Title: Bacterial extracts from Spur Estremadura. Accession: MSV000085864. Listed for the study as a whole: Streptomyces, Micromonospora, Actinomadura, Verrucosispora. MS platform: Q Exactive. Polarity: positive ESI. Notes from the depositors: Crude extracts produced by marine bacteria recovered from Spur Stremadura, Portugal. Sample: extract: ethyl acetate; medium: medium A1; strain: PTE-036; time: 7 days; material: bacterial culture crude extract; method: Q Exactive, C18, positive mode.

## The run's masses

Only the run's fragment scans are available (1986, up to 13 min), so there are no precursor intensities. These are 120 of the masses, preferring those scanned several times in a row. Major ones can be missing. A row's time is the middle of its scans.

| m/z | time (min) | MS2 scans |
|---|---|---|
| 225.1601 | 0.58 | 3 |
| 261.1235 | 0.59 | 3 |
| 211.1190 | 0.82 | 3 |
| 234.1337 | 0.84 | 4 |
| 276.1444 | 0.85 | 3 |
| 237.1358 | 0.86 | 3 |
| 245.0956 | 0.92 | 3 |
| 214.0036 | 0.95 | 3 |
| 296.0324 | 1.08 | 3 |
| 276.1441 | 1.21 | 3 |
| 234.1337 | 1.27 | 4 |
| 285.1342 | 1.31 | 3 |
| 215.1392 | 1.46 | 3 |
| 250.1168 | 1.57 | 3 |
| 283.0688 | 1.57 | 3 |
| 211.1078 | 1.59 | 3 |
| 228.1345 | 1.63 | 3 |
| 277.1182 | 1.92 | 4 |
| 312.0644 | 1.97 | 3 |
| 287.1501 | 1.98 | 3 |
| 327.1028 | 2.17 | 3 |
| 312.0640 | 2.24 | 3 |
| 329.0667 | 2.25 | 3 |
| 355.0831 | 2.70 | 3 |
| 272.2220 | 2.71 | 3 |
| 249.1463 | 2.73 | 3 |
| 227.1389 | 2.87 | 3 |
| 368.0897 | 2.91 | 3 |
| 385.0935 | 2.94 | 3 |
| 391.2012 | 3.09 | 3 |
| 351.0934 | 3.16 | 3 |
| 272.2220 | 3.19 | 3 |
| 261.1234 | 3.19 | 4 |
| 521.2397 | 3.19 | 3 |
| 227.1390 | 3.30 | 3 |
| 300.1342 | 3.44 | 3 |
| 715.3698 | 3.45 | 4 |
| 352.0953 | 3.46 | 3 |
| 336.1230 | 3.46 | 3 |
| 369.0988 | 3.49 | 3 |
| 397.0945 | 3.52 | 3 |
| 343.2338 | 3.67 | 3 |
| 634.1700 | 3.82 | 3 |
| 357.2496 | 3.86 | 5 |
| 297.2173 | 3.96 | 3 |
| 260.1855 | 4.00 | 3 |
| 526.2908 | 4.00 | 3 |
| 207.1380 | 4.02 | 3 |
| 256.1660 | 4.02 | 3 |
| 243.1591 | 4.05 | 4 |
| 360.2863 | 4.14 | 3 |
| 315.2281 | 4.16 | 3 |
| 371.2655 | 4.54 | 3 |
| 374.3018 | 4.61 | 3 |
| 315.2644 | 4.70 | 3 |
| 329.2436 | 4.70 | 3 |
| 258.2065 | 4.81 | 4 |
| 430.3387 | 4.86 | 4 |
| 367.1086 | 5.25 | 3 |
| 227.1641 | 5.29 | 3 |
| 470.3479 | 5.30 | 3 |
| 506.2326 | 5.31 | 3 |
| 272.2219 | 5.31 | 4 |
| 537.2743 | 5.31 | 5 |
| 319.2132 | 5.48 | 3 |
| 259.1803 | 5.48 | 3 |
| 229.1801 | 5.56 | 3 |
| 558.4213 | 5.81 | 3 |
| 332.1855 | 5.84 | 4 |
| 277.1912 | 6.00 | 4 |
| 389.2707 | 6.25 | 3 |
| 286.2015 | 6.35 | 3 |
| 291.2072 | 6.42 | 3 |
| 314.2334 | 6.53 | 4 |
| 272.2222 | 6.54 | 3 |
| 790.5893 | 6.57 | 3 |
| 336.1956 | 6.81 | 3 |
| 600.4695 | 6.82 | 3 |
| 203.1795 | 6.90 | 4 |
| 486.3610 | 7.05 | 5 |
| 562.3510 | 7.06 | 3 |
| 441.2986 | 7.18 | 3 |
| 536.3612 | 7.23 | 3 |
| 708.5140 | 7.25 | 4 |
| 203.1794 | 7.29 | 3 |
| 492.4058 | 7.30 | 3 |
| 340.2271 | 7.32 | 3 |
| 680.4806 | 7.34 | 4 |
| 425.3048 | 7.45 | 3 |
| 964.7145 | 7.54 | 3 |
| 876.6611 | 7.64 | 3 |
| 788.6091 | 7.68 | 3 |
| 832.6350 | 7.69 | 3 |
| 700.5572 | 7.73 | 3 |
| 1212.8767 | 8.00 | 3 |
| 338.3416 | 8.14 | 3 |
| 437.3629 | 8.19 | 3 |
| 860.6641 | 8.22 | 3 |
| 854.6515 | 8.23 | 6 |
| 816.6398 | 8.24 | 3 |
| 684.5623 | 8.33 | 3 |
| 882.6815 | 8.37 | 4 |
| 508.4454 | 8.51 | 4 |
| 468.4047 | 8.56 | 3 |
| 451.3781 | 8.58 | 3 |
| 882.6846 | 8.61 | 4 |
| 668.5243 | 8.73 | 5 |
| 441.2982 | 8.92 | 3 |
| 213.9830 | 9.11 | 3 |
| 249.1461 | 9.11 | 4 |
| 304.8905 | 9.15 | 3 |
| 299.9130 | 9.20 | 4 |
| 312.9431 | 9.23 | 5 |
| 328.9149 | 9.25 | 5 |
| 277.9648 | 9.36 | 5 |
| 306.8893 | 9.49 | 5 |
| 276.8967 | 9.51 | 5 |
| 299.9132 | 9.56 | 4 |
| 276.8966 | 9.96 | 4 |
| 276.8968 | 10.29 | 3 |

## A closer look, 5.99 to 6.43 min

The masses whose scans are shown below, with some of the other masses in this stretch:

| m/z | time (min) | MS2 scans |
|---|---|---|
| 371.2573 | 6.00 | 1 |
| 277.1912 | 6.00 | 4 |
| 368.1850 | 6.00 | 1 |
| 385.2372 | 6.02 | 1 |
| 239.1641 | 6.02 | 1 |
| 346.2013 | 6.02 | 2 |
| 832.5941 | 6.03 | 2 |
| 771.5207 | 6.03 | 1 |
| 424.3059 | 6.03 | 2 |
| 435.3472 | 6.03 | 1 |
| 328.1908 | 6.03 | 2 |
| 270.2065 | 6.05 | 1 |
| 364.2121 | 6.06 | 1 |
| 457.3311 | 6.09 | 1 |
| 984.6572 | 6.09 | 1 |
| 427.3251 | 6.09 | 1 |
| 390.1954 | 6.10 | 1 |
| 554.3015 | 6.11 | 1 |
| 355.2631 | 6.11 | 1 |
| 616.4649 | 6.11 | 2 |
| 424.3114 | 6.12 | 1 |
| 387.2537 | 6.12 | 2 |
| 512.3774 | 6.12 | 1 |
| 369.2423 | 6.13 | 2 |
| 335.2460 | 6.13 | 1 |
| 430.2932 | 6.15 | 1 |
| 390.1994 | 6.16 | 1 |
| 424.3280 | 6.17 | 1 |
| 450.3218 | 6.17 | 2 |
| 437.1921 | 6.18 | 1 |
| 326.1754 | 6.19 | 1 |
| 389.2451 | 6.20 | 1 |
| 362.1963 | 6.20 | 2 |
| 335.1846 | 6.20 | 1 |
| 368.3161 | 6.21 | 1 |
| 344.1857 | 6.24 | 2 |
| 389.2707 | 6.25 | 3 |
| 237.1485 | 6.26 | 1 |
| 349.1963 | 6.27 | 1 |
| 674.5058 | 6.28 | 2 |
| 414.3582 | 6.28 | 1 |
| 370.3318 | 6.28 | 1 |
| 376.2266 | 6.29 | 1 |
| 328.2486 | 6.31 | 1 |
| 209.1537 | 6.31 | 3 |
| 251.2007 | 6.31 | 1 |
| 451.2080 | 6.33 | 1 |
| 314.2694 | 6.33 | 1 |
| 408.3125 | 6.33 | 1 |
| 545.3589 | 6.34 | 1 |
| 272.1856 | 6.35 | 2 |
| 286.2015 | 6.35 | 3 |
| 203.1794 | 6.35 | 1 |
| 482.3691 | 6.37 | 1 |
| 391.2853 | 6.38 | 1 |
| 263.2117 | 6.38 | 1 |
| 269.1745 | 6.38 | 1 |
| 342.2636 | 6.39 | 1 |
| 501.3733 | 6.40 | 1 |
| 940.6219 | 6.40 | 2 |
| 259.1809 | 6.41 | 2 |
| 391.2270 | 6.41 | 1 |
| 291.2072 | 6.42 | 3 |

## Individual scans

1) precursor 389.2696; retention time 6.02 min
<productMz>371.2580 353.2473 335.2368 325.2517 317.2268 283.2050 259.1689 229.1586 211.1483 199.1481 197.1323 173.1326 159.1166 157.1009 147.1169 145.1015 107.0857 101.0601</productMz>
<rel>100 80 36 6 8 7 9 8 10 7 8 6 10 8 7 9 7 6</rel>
C24H37O4+; most likely C24H40O6 as [M+H-2H2O]+. No structure assigned. Confidence 0.82. Class: Steroids and steroid derivatives.
Ranked candidates: 3beta,7alpha,12alpha-Trihydroxychol-5-en-24-oic Acid, CC(CCC(=O)O)C1CCC2C3C(O)C=C4CC(O)CCC4(C)C3CC(O)C12C as [M+H-H2O]+ 0.11; CC(CCC(=O)O)C1CCC2C3C(O)C(O)C4CC(O)CCC4(C)C3CC(O)C12C as [M+H-2H2O]+ 0.05; CC(CCC(=O)O)C1CCC2C3C(=O)C(O)C4CC(O)CCC4(C)C3CCC12C as [M+H-H2O]+ 0.04; something else 0.80
Annotated peaks: 371.2580 C24H35O3+ loss of H2O; 353.2473 C24H33O2+ loss of 2 H2O; 335.2368 C24H31O+ loss of 3 H2O; 325.2517 C23H33O+ loss of CH2O2 + H2O; 317.2268 C24H29+; 283.2050 C20H27O+ loss of C4H10O3; 259.1689 C17H23O2+ loss of C7H14O2; 229.1586 C16H21O+ loss of C8H16O3; 211.1483 C16H19+ loss of C8H18O4; 199.1481 C15H19+ loss of C9H18O4; 197.1323 C15H17+ loss of C9H20O4; 173.1326 C13H17+; 159.1166 C12H15+; 157.1009 C12H13+; 147.1169 C11H15+; 145.1015 C11H13+; 107.0857 C8H11+; 101.0601 C5H9O2+

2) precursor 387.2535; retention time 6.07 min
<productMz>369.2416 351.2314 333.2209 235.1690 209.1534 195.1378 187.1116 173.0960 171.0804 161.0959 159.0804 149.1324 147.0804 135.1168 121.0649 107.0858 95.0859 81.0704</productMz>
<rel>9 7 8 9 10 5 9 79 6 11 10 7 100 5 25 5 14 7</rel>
Composition C24H35O4+; not identified further. Confidence 1.00. Class: Steroids and steroid derivatives.
Annotated peaks: 369.2416 C24H33O3+ loss of H2O; 351.2314 C24H31O2+ loss of 2 H2O; 333.2209 C24H29O+ loss of 3 H2O; 235.1690 C15H23O2+ loss of C9H12O2; 209.1534 C13H21O2+ loss of C11H14O2; 195.1378 C12H19O2+ loss of C12H16O2; 187.1116 C13H15O+; 173.0960 C12H13O+; 171.0804 C12H11O+; 161.0959 C11H13O+; 159.0804 C11H11O+; 149.1324 C11H17+; 147.0804 C10H11O+; 135.1168 C10H15+; 121.0649 C8H9O+; 107.0858 C8H11+; 95.0859 C7H11+; 81.0704 C6H9+

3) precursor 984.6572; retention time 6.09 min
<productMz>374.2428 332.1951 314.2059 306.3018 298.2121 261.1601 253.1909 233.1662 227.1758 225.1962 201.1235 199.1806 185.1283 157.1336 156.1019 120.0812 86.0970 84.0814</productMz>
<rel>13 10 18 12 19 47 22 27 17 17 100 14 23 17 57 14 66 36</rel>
By mass alone: 157.1336 C8H17N2O+, 156.1019 C8H14NO2+, 120.0812 C8H10N+, 86.0970 C5H12N+, 84.0814 C5H10N+. Often a marker: 86.0970 (leucine or isoleucine immonium), 84.0814 (lysine or pipecolate immonium); isomers are possible. Formula: undetermined. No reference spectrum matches.

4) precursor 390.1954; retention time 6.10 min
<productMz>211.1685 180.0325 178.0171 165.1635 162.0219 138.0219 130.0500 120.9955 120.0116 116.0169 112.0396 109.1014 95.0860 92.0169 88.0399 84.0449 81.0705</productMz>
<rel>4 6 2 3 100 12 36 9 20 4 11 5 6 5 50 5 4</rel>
By mass alone: 130.0500 C5H8NO3+, 112.0396 C5H6NO2+, 109.1014 C8H13+, 95.0860 C7H11+, 88.0399 C3H6NO2+. Formula candidates: C18H32NO6S+, score 0.26. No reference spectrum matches.

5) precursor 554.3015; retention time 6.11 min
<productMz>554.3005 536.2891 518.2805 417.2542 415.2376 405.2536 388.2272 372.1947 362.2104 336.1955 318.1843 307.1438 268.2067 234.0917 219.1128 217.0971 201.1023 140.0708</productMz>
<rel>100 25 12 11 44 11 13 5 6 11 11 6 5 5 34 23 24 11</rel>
C34H40N3O4+; most likely C34H39N3O4 as [M+H]+. No structure assigned. Confidence 0.71.
Annotated peaks: 554.3005 C34H40N3O4+ precursor; 536.2891 C34H38N3O3+ loss of H2O; 518.2805 C34H36N3O2+ loss of 2 H2O; 417.2542 C27H33N2O2+ loss of C7H7NO2; 415.2376 C27H31N2O2+ loss of C7H9NO2; 405.2536 C26H33N2O2+ loss of C8H7NO2; 388.2272 C26H30NO2+ loss of C8H10N2O2; 372.1947 C25H26NO2+ loss of C9H14N2O2; 362.2104 C24H28NO2+ loss of C10H12N2O2; 336.1955 C22H26NO2+; 318.1843 C22H24NO+; 307.1438 C19H19N2O2+; 268.2067 C19H26N+; 234.0917 C16H12NO+; 219.1128 C12H15N2O2+; 217.0971 C12H13N2O2+; 201.1023 C12H13N2O+; 140.0708 C7H10NO2+

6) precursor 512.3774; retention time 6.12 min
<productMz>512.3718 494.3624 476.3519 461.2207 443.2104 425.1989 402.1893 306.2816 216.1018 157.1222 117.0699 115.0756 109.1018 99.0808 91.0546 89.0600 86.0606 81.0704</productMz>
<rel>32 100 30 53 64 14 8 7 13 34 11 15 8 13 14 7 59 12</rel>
By mass alone: 157.1222 C9H17O2+, 117.0699 C9H9+, 115.0756 C6H11O2+, 109.1018 C8H13+, 99.0808 C6H11O+, 91.0546 C7H7+, 89.0600 C4H9O2+, 86.0606 C4H8NO+, 81.0704 C6H9+. Formula: undetermined. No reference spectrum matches.

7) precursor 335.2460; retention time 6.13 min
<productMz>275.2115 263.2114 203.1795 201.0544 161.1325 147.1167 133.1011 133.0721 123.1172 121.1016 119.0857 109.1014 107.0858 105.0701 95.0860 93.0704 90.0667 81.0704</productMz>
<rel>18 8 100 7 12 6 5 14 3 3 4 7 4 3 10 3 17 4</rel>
By mass alone: 161.1325 C12H17+, 147.1167 C11H15+, 133.1011 C10H13+, 109.1014 C8H13+, 95.0860 C7H11+. Formula: undetermined. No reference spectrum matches.

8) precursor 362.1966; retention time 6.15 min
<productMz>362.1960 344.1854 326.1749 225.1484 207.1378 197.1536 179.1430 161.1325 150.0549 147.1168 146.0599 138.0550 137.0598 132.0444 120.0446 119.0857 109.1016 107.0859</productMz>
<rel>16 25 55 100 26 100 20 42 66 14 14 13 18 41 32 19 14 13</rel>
C20H28NO5+; most likely C20H27NO5 as [M+H]+. No structure assigned. Confidence 0.82.
Annotated peaks: 362.1960 C20H28NO5+ precursor; 344.1854 C20H26NO4+ loss of H2O; 326.1749 C20H24NO3+ loss of 2 H2O; 225.1484 C13H21O3+ loss of C7H7NO2; 207.1378 C13H19O2+ loss of C7H9NO3; 197.1536 C12H21O2+ loss of C8H7NO3; 179.1430 C12H19O+ loss of C8H9NO4; 161.1325 C12H17+; 150.0549 C8H8NO2+; 147.1168 C11H15+; 146.0599 C9H8NO+; 138.0550 C7H8NO2+; 137.0598 C8H9O2+; 132.0444 C8H6NO+; 120.0446 C7H6NO+; 119.0857 C9H11+; 109.1016 C8H13+; 107.0859 C8H11+

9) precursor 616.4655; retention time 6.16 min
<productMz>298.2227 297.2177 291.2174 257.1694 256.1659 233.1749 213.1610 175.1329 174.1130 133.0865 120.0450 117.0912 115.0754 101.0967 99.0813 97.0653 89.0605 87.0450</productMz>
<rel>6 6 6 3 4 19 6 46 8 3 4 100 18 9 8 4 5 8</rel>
PPG (10), CC(O)COC(C)COC(C)COC(C)COC(C)COC(C)COC(C)COC(C)COC(C)COC(C)CO or a close isomer (C30H62O11, [M+NH4]+). Confidence 0.92. Class: Organooxygen compounds.
Ranked candidates for C30H62O11 [M+NH4]+: PPG (10), CC(O)COC(C)COC(C)COC(C)COC(C)COC(C)COC(C)COC(C)COC(C)COC(C)CO 0.47; CC(O)COC(C)COC(C)COC(C)COC(C)COCC(C)OCC(C)OCC(C)OCC(C)OCC(C)O 0.10; something else 0.43
Annotated peaks: 291.2174 C15H31O5+; 233.1749 C12H25O4+; 175.1329 C9H19O3+; 174.1130 C8H16NO3+; 117.0912 C6H13O2+; 115.0754 C6H11O2+; 101.0967 C6H13O+; 99.0813 C6H11O+; 97.0653 C6H9O+; 89.0605 C4H9O2+; 87.0450 C4H7O2+

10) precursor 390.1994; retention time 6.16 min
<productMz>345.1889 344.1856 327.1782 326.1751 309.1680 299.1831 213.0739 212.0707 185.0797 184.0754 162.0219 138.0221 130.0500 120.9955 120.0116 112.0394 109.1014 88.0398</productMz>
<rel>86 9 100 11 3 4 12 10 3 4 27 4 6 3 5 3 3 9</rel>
By mass alone: 130.0500 C5H8NO3+, 88.0398 C3H6NO2+. Formula: undetermined. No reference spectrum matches.

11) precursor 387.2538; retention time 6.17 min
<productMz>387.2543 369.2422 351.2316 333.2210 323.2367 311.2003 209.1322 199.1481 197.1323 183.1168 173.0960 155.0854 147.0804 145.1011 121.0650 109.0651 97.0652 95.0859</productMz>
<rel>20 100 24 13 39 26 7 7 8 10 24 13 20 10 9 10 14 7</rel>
Composition C24H35O4+; not identified further. Confidence 1.00. Class: Steroids and steroid derivatives.
Ranked candidates: 12alpha-hydroxy-3-oxochola-4,6-dien-24-oate, CC(CCC(=O)O)C1CCC2C3C=CC4=CC(=O)CCC4(C)C3CC(O)C12C as [M+H]+ 0.30; 7alpha,12alpha-dihydroxy-3-oxochol-4-en-24-oate, CC(CCC(=O)O)C1CCC2C3C(O)CC4=CC(=O)CCC4(C)C3CC(O)C12C as [M+H-H2O]+ 0.05; something else 0.65
Annotated peaks: 387.2543 C24H35O4+ precursor; 369.2422 C24H33O3+ loss of H2O; 351.2316 C24H31O2+ loss of 2 H2O; 333.2210 C24H29O+ loss of 3 H2O; 323.2367 C23H31O+ loss of CH2O2 + H2O; 311.2003 C21H27O2+ loss of C3H8O2; 209.1322 C16H17+ loss of C8H18O4; 199.1481 C15H19+ loss of C9H16O4; 197.1323 C15H17+ loss of C9H18O4; 183.1168 C14H15+; 173.0960 C12H13O+; 155.0854 C12H11+; 147.0804 C10H11O+; 145.1011 C11H13+; 121.0650 C8H9O+; 109.0651 C7H9O+; 97.0652 C6H9O+; 95.0859 C7H11+

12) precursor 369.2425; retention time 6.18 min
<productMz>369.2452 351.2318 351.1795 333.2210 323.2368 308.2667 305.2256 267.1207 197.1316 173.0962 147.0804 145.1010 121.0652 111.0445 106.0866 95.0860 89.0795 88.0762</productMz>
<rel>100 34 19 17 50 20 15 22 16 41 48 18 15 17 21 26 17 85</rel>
Neutral losses: H2O to 351.2318, 2 H2O to 333.2210, CH2O2 to 323.2368, CH2O2 + H2O to 305.2256. By mass alone: 145.1010 C11H13+, 121.0652 C8H9O+, 111.0445 C6H7O2+, 106.0866 C4H12NO2+, 95.0860 C7H11+, 88.0762 C4H10NO+. Formula: undetermined. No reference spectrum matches.

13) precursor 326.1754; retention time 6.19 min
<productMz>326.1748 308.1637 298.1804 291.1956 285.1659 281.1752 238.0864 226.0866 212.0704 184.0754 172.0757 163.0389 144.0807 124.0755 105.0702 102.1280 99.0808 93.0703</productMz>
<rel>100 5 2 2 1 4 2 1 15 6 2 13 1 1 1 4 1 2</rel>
Level 4: C20H24NO3+.
Annotated peaks: 326.1748 C20H24NO3+ precursor; 308.1637 C20H22NO2+ loss of H2O; 298.1804 C19H24NO2+ loss of CO; 238.0864 C15H12NO2+ loss of C5H12O; 226.0866 C14H12NO2+ loss of C6H12O; 212.0704 C13H10NO2+ loss of C7H14O; 184.0754 C12H10NO+ loss of C8H14O2; 172.0757 C11H10NO+ loss of C9H14O2; 163.0389 C9H7O3+ loss of C11H17N; 144.0807 C10H10N+ loss of C10H14O3; 124.0755 C7H10NO+; 105.0702 C8H9+; 102.1280 C6H16N+; 99.0808 C6H11O+; 93.0703 C7H9+

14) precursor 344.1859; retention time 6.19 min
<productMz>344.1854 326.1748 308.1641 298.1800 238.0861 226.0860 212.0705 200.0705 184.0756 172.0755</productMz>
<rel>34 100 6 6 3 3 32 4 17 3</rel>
Composition C20H26NO4+; not identified further. Confidence 1.00.
Annotated peaks: 344.1854 C20H26NO4+ precursor; 326.1748 C20H24NO3+ loss of H2O; 308.1641 C20H22NO2+ loss of 2 H2O; 298.1800 C19H24NO2+ loss of CH2O2; 212.0705 C13H10NO2+ loss of C7H16O2; 184.0756 C12H10NO+ loss of C8H16O3

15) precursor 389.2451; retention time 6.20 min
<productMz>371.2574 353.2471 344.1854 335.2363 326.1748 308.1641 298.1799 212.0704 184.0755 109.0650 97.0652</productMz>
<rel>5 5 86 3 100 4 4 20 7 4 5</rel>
Composition C22H38KO3+; not identified further. This ion alone may not settle the call. Some main peaks are unassigned, so the spectrum may be mixed.

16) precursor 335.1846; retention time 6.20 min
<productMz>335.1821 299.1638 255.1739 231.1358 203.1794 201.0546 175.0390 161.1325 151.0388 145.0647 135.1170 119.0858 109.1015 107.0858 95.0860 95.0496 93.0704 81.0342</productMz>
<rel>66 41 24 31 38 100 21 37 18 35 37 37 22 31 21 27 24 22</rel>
Neutral losses: 2 H2O to 299.1638. By mass alone: 161.1325 C12H17+, 135.1170 C10H15+, 119.0858 C9H11+, 109.1015 C8H13+, 107.0858 C8H11+, 95.0860 C7H11+, 95.0496 C6H7O+, 93.0704 C7H9+, 81.0342 C5H5O+. Formula candidates: C19H27O5+, score 0.43. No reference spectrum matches.

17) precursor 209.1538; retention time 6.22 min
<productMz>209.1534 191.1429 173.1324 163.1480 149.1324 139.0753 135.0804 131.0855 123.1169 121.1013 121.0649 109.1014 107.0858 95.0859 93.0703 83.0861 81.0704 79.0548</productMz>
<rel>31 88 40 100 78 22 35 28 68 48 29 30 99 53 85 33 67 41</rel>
Composition C13H21O2+; not identified further. Confidence 1.00.
Annotated peaks: 209.1534 C13H21O2+ precursor; 191.1429 C13H19O+ loss of H2O; 173.1324 C13H17+ loss of 2 H2O; 163.1480 C12H19+ loss of CH2O2; 149.1324 C11H17+ loss of C2H4O2; 139.0753 C8H11O2+ loss of C5H10; 135.0804 C9H11O+ loss of C4H10O; 131.0855 C10H11+; 123.1169 C9H15+ loss of C4H6O2; 121.1013 C9H13+ loss of C4H8O2; 121.0649 C8H9O+ loss of C5H12O; 109.1014 C8H13+ loss of C5H8O2; 107.0858 C8H11+ loss of C5H10O2; 95.0859 C7H11+ loss of C6H10O2; 93.0703 C7H9+ loss of C6H12O2; 83.0861 C6H11+ loss of C7H10O2; 81.0704 C6H9+ loss of C7H12O2; 79.0548 C6H7+ loss of C7H14O2

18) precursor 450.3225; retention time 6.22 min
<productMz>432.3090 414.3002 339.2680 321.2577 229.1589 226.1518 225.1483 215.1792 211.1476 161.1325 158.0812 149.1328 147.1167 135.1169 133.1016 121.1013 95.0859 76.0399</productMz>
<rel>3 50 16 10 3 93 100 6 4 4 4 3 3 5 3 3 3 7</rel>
[M+H]+ of C26H43NO5; probably glycodeoxycholic acid, CC(CCC(=O)NCC(=O)O)C1CCC2C3CCC4CC(O)CCC4(C)C3CC(O)C12C or a near isomer. Confidence 0.89. Class: Steroids and steroid derivatives.
Ranked candidates for C26H43NO5 [M+H]+: glycodeoxycholic acid, CC(CCC(=O)NCC(=O)O)C1CCC2C3CCC4CC(O)CCC4(C)C3CC(O)C12C 0.35; something else 0.65
Annotated peaks: 414.3002 C26H40NO3+ loss of 2 H2O; 339.2680 C24H35O+; 321.2577 C24H33+; 225.1483 C13H21O3+; 215.1792 C16H23+; 211.1476 C16H19+; 161.1325 C12H17+; 158.0812 C7H12NO3+; 135.1169 C10H15+; 76.0399 C2H6NO2+

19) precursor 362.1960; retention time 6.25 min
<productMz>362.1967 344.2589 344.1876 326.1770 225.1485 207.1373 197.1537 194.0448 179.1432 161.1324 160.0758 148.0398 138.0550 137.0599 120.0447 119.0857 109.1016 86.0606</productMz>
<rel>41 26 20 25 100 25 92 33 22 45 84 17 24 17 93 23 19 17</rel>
C20H28NO5+; most likely C20H27NO5 as [M+H]+. No structure assigned. Confidence 0.81.
Annotated peaks: 362.1967 C20H28NO5+ precursor; 225.1485 C13H21O3+ loss of C7H7NO2; 207.1373 C13H19O2+ loss of C7H9NO3; 197.1537 C12H21O2+ loss of C8H7NO3; 194.0448 C9H8NO4+ loss of C11H20O; 179.1432 C12H19O+ loss of C8H9NO4; 161.1324 C12H17+; 160.0758 C10H10NO+; 148.0398 C8H6NO2+; 138.0550 C7H8NO2+; 137.0599 C8H9O2+; 120.0447 C7H6NO+; 119.0857 C9H11+; 109.1016 C8H13+; 86.0606 C4H8NO+

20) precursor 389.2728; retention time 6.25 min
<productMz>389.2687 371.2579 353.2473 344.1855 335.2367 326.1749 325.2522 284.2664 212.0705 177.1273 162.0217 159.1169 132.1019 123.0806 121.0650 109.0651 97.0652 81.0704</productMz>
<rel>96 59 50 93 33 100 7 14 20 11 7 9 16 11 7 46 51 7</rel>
By mass alone: 159.1169 C12H15+, 132.1019 C6H14NO2+, 123.0806 C8H11O+, 121.0650 C8H9O+, 109.0651 C7H9O+, 97.0652 C6H9O+, 81.0704 C6H9+. Formula: undetermined. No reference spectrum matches.

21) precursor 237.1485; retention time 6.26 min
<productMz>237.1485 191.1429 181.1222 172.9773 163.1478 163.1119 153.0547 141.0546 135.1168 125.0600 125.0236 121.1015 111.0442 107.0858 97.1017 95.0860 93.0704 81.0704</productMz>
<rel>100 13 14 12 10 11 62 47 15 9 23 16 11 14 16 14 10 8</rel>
Composition C14H21O3+; not identified further. Confidence 0.99.
Annotated peaks: 237.1485 C14H21O3+ precursor; 191.1429 C13H19O+ loss of CH2O2; 181.1222 C11H17O2+ loss of C3H4O; 163.1478 C12H19+ loss of C2H2O3; 163.1119 C11H15O+ loss of C3H6O2; 153.0547 C8H9O3+ loss of C6H12; 141.0546 C7H9O3+ loss of C7H12; 135.1168 C10H15+ loss of C4H6O3; 125.0600 C7H9O2+ loss of C7H12O; 125.0236 C6H5O3+ loss of C8H16; 121.1015 C9H13+ loss of C5H8O3; 111.0442 C6H7O2+ loss of C8H14O; 107.0858 C8H11+ loss of C6H10O3; 97.1017 C7H13+ loss of C7H8O3; 95.0860 C7H11+ loss of C7H10O3; 93.0704 C7H9+ loss of C7H12O3; 81.0704 C6H9+ loss of C8H12O3

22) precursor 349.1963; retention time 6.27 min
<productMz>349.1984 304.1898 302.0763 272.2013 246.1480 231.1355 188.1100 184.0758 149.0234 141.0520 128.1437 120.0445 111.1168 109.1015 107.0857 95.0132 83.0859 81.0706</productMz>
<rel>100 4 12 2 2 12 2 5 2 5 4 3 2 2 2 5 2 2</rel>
By mass alone: 128.1437 C8H18N+, 111.1168 C8H15+, 109.1015 C8H13+, 107.0857 C8H11+, 95.0132 C5H3O2+, 83.0859 C6H11+. Formula: undetermined. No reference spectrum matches.

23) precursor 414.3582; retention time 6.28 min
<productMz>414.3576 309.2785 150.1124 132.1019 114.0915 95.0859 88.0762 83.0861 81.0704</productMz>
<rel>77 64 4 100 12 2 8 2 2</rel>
Composition C24H48NO4+; not identified further. Confidence 1.00. Class: Fatty Acyls.
Annotated peaks: 414.3576 C24H48NO4+ precursor; 309.2785 C20H37O2+ loss of C4H11NO2; 150.1124 C6H16NO3+; 132.1019 C6H14NO2+; 114.0915 C6H12NO+; 88.0762 C4H10NO+

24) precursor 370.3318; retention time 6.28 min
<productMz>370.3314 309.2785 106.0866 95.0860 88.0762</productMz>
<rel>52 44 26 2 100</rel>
Lipid FA 18:1 amide of diethanolamine (C22H43NO3, [M+H]+); chains and positions are not fixed. Confidence 0.97.
Annotated peaks: 370.3314 C22H44NO3+ precursor; 309.2785 C20H37O2+ loss of C2H7NO; 106.0866 C4H12NO2+; 88.0762 C4H10NO+

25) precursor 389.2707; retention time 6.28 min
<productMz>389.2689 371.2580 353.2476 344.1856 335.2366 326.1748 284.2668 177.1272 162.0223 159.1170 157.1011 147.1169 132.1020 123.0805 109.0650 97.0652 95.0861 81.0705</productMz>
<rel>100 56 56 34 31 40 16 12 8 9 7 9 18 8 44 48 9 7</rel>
Best ion formula, uncertain: C24H37O4+. Confidence 0.79.
Annotated peaks: 389.2689 C24H37O4+ precursor; 371.2580 C24H35O3+ loss of H2O; 353.2476 C24H33O2+ loss of 2 H2O; 335.2366 C24H31O+ loss of 3 H2O; 177.1272 C12H17O+; 159.1170 C12H15+; 157.1011 C12H13+; 147.1169 C11H15+; 123.0805 C8H11O+; 109.0650 C7H9O+; 97.0652 C6H9O+; 95.0861 C7H11+; 81.0705 C6H9+

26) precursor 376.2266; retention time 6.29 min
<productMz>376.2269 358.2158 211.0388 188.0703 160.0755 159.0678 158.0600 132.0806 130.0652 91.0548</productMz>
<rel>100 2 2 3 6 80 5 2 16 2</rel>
C25H30NO2+; most likely C25H29NO2 as [M+H]+. No structure assigned. Confidence 0.76.
Annotated peaks: 376.2269 C25H30NO2+ precursor; 160.0755 C10H10NO+; 159.0678 C10H9NO+•; 158.0600 C10H8NO+; 130.0652 C9H8N+

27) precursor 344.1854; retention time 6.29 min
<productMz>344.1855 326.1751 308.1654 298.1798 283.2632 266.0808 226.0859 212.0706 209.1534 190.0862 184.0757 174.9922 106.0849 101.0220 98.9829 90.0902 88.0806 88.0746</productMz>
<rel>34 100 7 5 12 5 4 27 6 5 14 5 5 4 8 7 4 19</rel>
Composition C20H26NO4+; not identified further. Confidence 1.00.
Annotated peaks: 344.1855 C20H26NO4+ precursor; 326.1751 C20H24NO3+ loss of H2O; 308.1654 C20H22NO2+ loss of 2 H2O; 298.1798 C19H24NO2+ loss of CH2O2; 212.0706 C13H10NO2+ loss of C7H16O2; 209.1534 C13H21O2+ loss of C7H5NO2; 190.0862 C11H12NO2+ loss of C9H14O2; 184.0757 C12H10NO+ loss of C8H16O3

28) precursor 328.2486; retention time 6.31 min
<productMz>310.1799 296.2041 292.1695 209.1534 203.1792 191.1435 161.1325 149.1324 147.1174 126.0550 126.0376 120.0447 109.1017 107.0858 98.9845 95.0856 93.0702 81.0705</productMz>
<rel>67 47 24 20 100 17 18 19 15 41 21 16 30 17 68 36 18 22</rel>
Best ion formula, uncertain: C18H34NO4+. A better scan would help confirm this. Confidence 0.76.
Annotated peaks: 209.1534 C13H21O2+ loss of C5H13NO2; 203.1792 C15H23+; 161.1325 C12H17+; 149.1324 C11H17+ loss of C7H17NO4; 147.1174 C11H15+; 109.1017 C8H13+; 107.0858 C8H11+; 95.0856 C7H11+; 93.0702 C7H9+; 81.0705 C6H9+

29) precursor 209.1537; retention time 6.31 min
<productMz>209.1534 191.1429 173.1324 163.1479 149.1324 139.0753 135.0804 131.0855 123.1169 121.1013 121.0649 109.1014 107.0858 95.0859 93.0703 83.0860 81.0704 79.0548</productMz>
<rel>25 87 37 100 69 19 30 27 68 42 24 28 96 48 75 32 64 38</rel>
Composition C13H21O2+; not identified further. Confidence 1.00.
Annotated peaks: 209.1534 C13H21O2+ precursor; 191.1429 C13H19O+ loss of H2O; 173.1324 C13H17+ loss of 2 H2O; 163.1479 C12H19+ loss of CH2O2; 149.1324 C11H17+ loss of C2H4O2; 139.0753 C8H11O2+ loss of C5H10; 135.0804 C9H11O+ loss of C4H10O; 131.0855 C10H11+; 123.1169 C9H15+ loss of C4H6O2; 121.1013 C9H13+ loss of C4H8O2; 121.0649 C8H9O+ loss of C5H12O; 109.1014 C8H13+ loss of C5H8O2; 107.0858 C8H11+ loss of C5H10O2; 95.0859 C7H11+ loss of C6H10O2; 93.0703 C7H9+ loss of C6H12O2; 83.0860 C6H11+ loss of C7H10O2; 81.0704 C6H9+ loss of C7H12O2; 79.0548 C6H7+ loss of C7H14O2

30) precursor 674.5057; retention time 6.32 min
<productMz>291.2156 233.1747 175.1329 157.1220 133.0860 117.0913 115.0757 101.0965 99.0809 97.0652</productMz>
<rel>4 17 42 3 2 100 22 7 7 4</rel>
Likely PPG (11), CC(O)COC(C)COC(C)COC(C)COC(C)COC(C)COC(C)COC(C)COC(C)COC(C)COC(C)CO (C33H68O12, [M+NH4]+). Confidence 0.71. Class: Organooxygen compounds.
Ranked candidates for C33H68O12 [M+NH4]+: PPG (11), CC(O)COC(C)COC(C)COC(C)COC(C)COC(C)COC(C)COC(C)COC(C)COC(C)COC(C)CO 0.71; something else 0.29
Annotated peaks: 233.1747 C12H25O4+; 175.1329 C9H19O3+; 117.0913 C6H13O2+; 115.0757 C6H11O2+; 101.0965 C6H13O+; 99.0809 C6H11O+

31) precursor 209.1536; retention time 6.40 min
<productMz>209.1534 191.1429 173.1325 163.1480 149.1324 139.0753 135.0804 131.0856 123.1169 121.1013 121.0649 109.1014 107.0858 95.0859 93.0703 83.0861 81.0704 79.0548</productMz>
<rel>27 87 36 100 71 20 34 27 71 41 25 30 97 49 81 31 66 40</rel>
Composition C13H21O2+; not identified further. Confidence 1.00.
Annotated peaks: 209.1534 C13H21O2+ precursor; 191.1429 C13H19O+ loss of H2O; 173.1325 C13H17+ loss of 2 H2O; 163.1480 C12H19+ loss of CH2O2; 149.1324 C11H17+ loss of C2H4O2; 139.0753 C8H11O2+ loss of C5H10; 135.0804 C9H11O+ loss of C4H10O; 131.0856 C10H11+; 123.1169 C9H15+ loss of C4H6O2; 121.1013 C9H13+ loss of C4H8O2; 121.0649 C8H9O+ loss of C5H12O; 109.1014 C8H13+ loss of C5H8O2; 107.0858 C8H11+ loss of C5H10O2; 95.0859 C7H11+ loss of C6H10O2; 93.0703 C7H9+ loss of C6H12O2; 83.0861 C6H11+ loss of C7H10O2; 81.0704 C6H9+ loss of C7H12O2; 79.0548 C6H7+ loss of C7H14O2

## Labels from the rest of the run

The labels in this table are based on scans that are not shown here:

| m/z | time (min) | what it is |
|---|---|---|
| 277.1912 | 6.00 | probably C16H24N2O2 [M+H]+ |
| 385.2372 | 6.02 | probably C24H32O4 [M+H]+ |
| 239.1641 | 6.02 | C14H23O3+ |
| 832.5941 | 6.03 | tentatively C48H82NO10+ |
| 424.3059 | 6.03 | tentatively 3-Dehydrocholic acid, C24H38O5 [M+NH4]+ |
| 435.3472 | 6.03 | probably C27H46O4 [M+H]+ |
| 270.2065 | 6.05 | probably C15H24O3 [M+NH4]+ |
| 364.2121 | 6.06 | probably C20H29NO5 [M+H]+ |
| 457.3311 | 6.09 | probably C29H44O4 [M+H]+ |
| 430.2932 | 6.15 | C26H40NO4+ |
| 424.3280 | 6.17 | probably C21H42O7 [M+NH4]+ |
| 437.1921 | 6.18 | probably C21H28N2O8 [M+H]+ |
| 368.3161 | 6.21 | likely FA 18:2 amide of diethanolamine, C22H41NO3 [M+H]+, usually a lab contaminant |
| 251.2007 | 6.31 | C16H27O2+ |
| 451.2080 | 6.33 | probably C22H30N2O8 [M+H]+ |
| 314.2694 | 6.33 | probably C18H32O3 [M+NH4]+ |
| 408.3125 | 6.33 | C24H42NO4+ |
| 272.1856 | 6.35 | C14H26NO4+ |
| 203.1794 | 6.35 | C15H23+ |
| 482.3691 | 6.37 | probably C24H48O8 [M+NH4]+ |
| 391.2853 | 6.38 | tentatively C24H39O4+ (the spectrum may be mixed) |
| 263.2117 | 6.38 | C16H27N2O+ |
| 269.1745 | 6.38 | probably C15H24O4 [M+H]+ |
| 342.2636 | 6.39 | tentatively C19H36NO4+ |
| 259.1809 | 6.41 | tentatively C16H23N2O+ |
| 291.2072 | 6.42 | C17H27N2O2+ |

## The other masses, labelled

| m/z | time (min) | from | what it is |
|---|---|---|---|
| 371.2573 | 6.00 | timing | probably [M+H-2H2O]+ of the molecule that gives 424.3059 (tentatively 3-Dehydrocholic acid) |
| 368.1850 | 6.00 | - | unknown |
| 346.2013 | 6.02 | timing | probably [M+H-H2O]+ of the molecule that gives 364.2121 (C20H29NO5) |
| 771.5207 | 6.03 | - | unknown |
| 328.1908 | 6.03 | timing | probably [M+H-2H2O]+ of the molecule that gives 364.2121 (C20H29NO5) |
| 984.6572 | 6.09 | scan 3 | unknown |
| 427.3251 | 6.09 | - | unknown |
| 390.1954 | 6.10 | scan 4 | unknown |
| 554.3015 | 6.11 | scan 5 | probably C34H39N3O4 [M+H]+ |
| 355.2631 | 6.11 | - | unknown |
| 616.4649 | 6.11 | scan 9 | PPG (10) or an isomer, C30H62O11 [M+NH4]+, usually a lab contaminant |
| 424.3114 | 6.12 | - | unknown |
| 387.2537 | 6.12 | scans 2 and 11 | C24H35O4+ |
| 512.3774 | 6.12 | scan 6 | unknown |
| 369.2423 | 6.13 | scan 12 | unknown |
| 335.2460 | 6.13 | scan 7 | unknown |
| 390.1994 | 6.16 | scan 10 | unknown |
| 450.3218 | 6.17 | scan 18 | likely glycodeoxycholic acid or an isomer, C26H43NO5 [M+H]+ |
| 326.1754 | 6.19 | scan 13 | C20H24NO3+ |
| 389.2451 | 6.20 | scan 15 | probably C22H38KO3+ (the spectrum may be mixed) |
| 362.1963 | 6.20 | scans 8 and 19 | probably C20H27NO5 [M+H]+ |
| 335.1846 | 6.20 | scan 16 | unknown |
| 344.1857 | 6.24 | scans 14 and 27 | C20H26NO4+ |
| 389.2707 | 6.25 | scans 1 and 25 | probably C24H40O6 [M+H-2H2O]+ |
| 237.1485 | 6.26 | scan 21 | C14H21O3+ |
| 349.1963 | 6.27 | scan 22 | unknown |
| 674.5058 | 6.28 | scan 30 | likely PPG (11), C33H68O12 [M+NH4]+, usually a lab contaminant |
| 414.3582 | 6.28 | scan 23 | C24H48NO4+ |
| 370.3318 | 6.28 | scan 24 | FA 18:1 amide of diethanolamine, C22H43NO3 [M+H]+, usually a lab contaminant |
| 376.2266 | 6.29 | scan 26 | probably C25H29NO2 [M+H]+ |
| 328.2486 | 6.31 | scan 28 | tentatively C18H34NO4+ |
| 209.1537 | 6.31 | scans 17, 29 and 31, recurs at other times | C13H21O2+ (perhaps background, or a peak's tail) |
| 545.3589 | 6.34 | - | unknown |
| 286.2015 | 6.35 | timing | probably [M+NH4]+ of the molecule that gives 269.1745 (C15H24O4) |
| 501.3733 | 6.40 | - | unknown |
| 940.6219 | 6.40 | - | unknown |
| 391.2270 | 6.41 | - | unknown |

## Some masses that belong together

- At 6.03 min, 2 masses probably come from one molecule, tentatively 3-Dehydrocholic acid (C24H38O5): 424.3059 [M+NH4]+ and 371.2573 [M+H-2H2O]+.
- At 6.06 min, 3 masses probably come from one molecule, C20H29NO5: 364.2121 [M+H]+, 346.2013 [M+H-H2O]+ and 328.1908 [M+H-2H2O]+.
- At 6.38 min, 2 masses probably come from one molecule, C15H24O4: 269.1745 [M+H]+ and 286.2015 [M+NH4]+.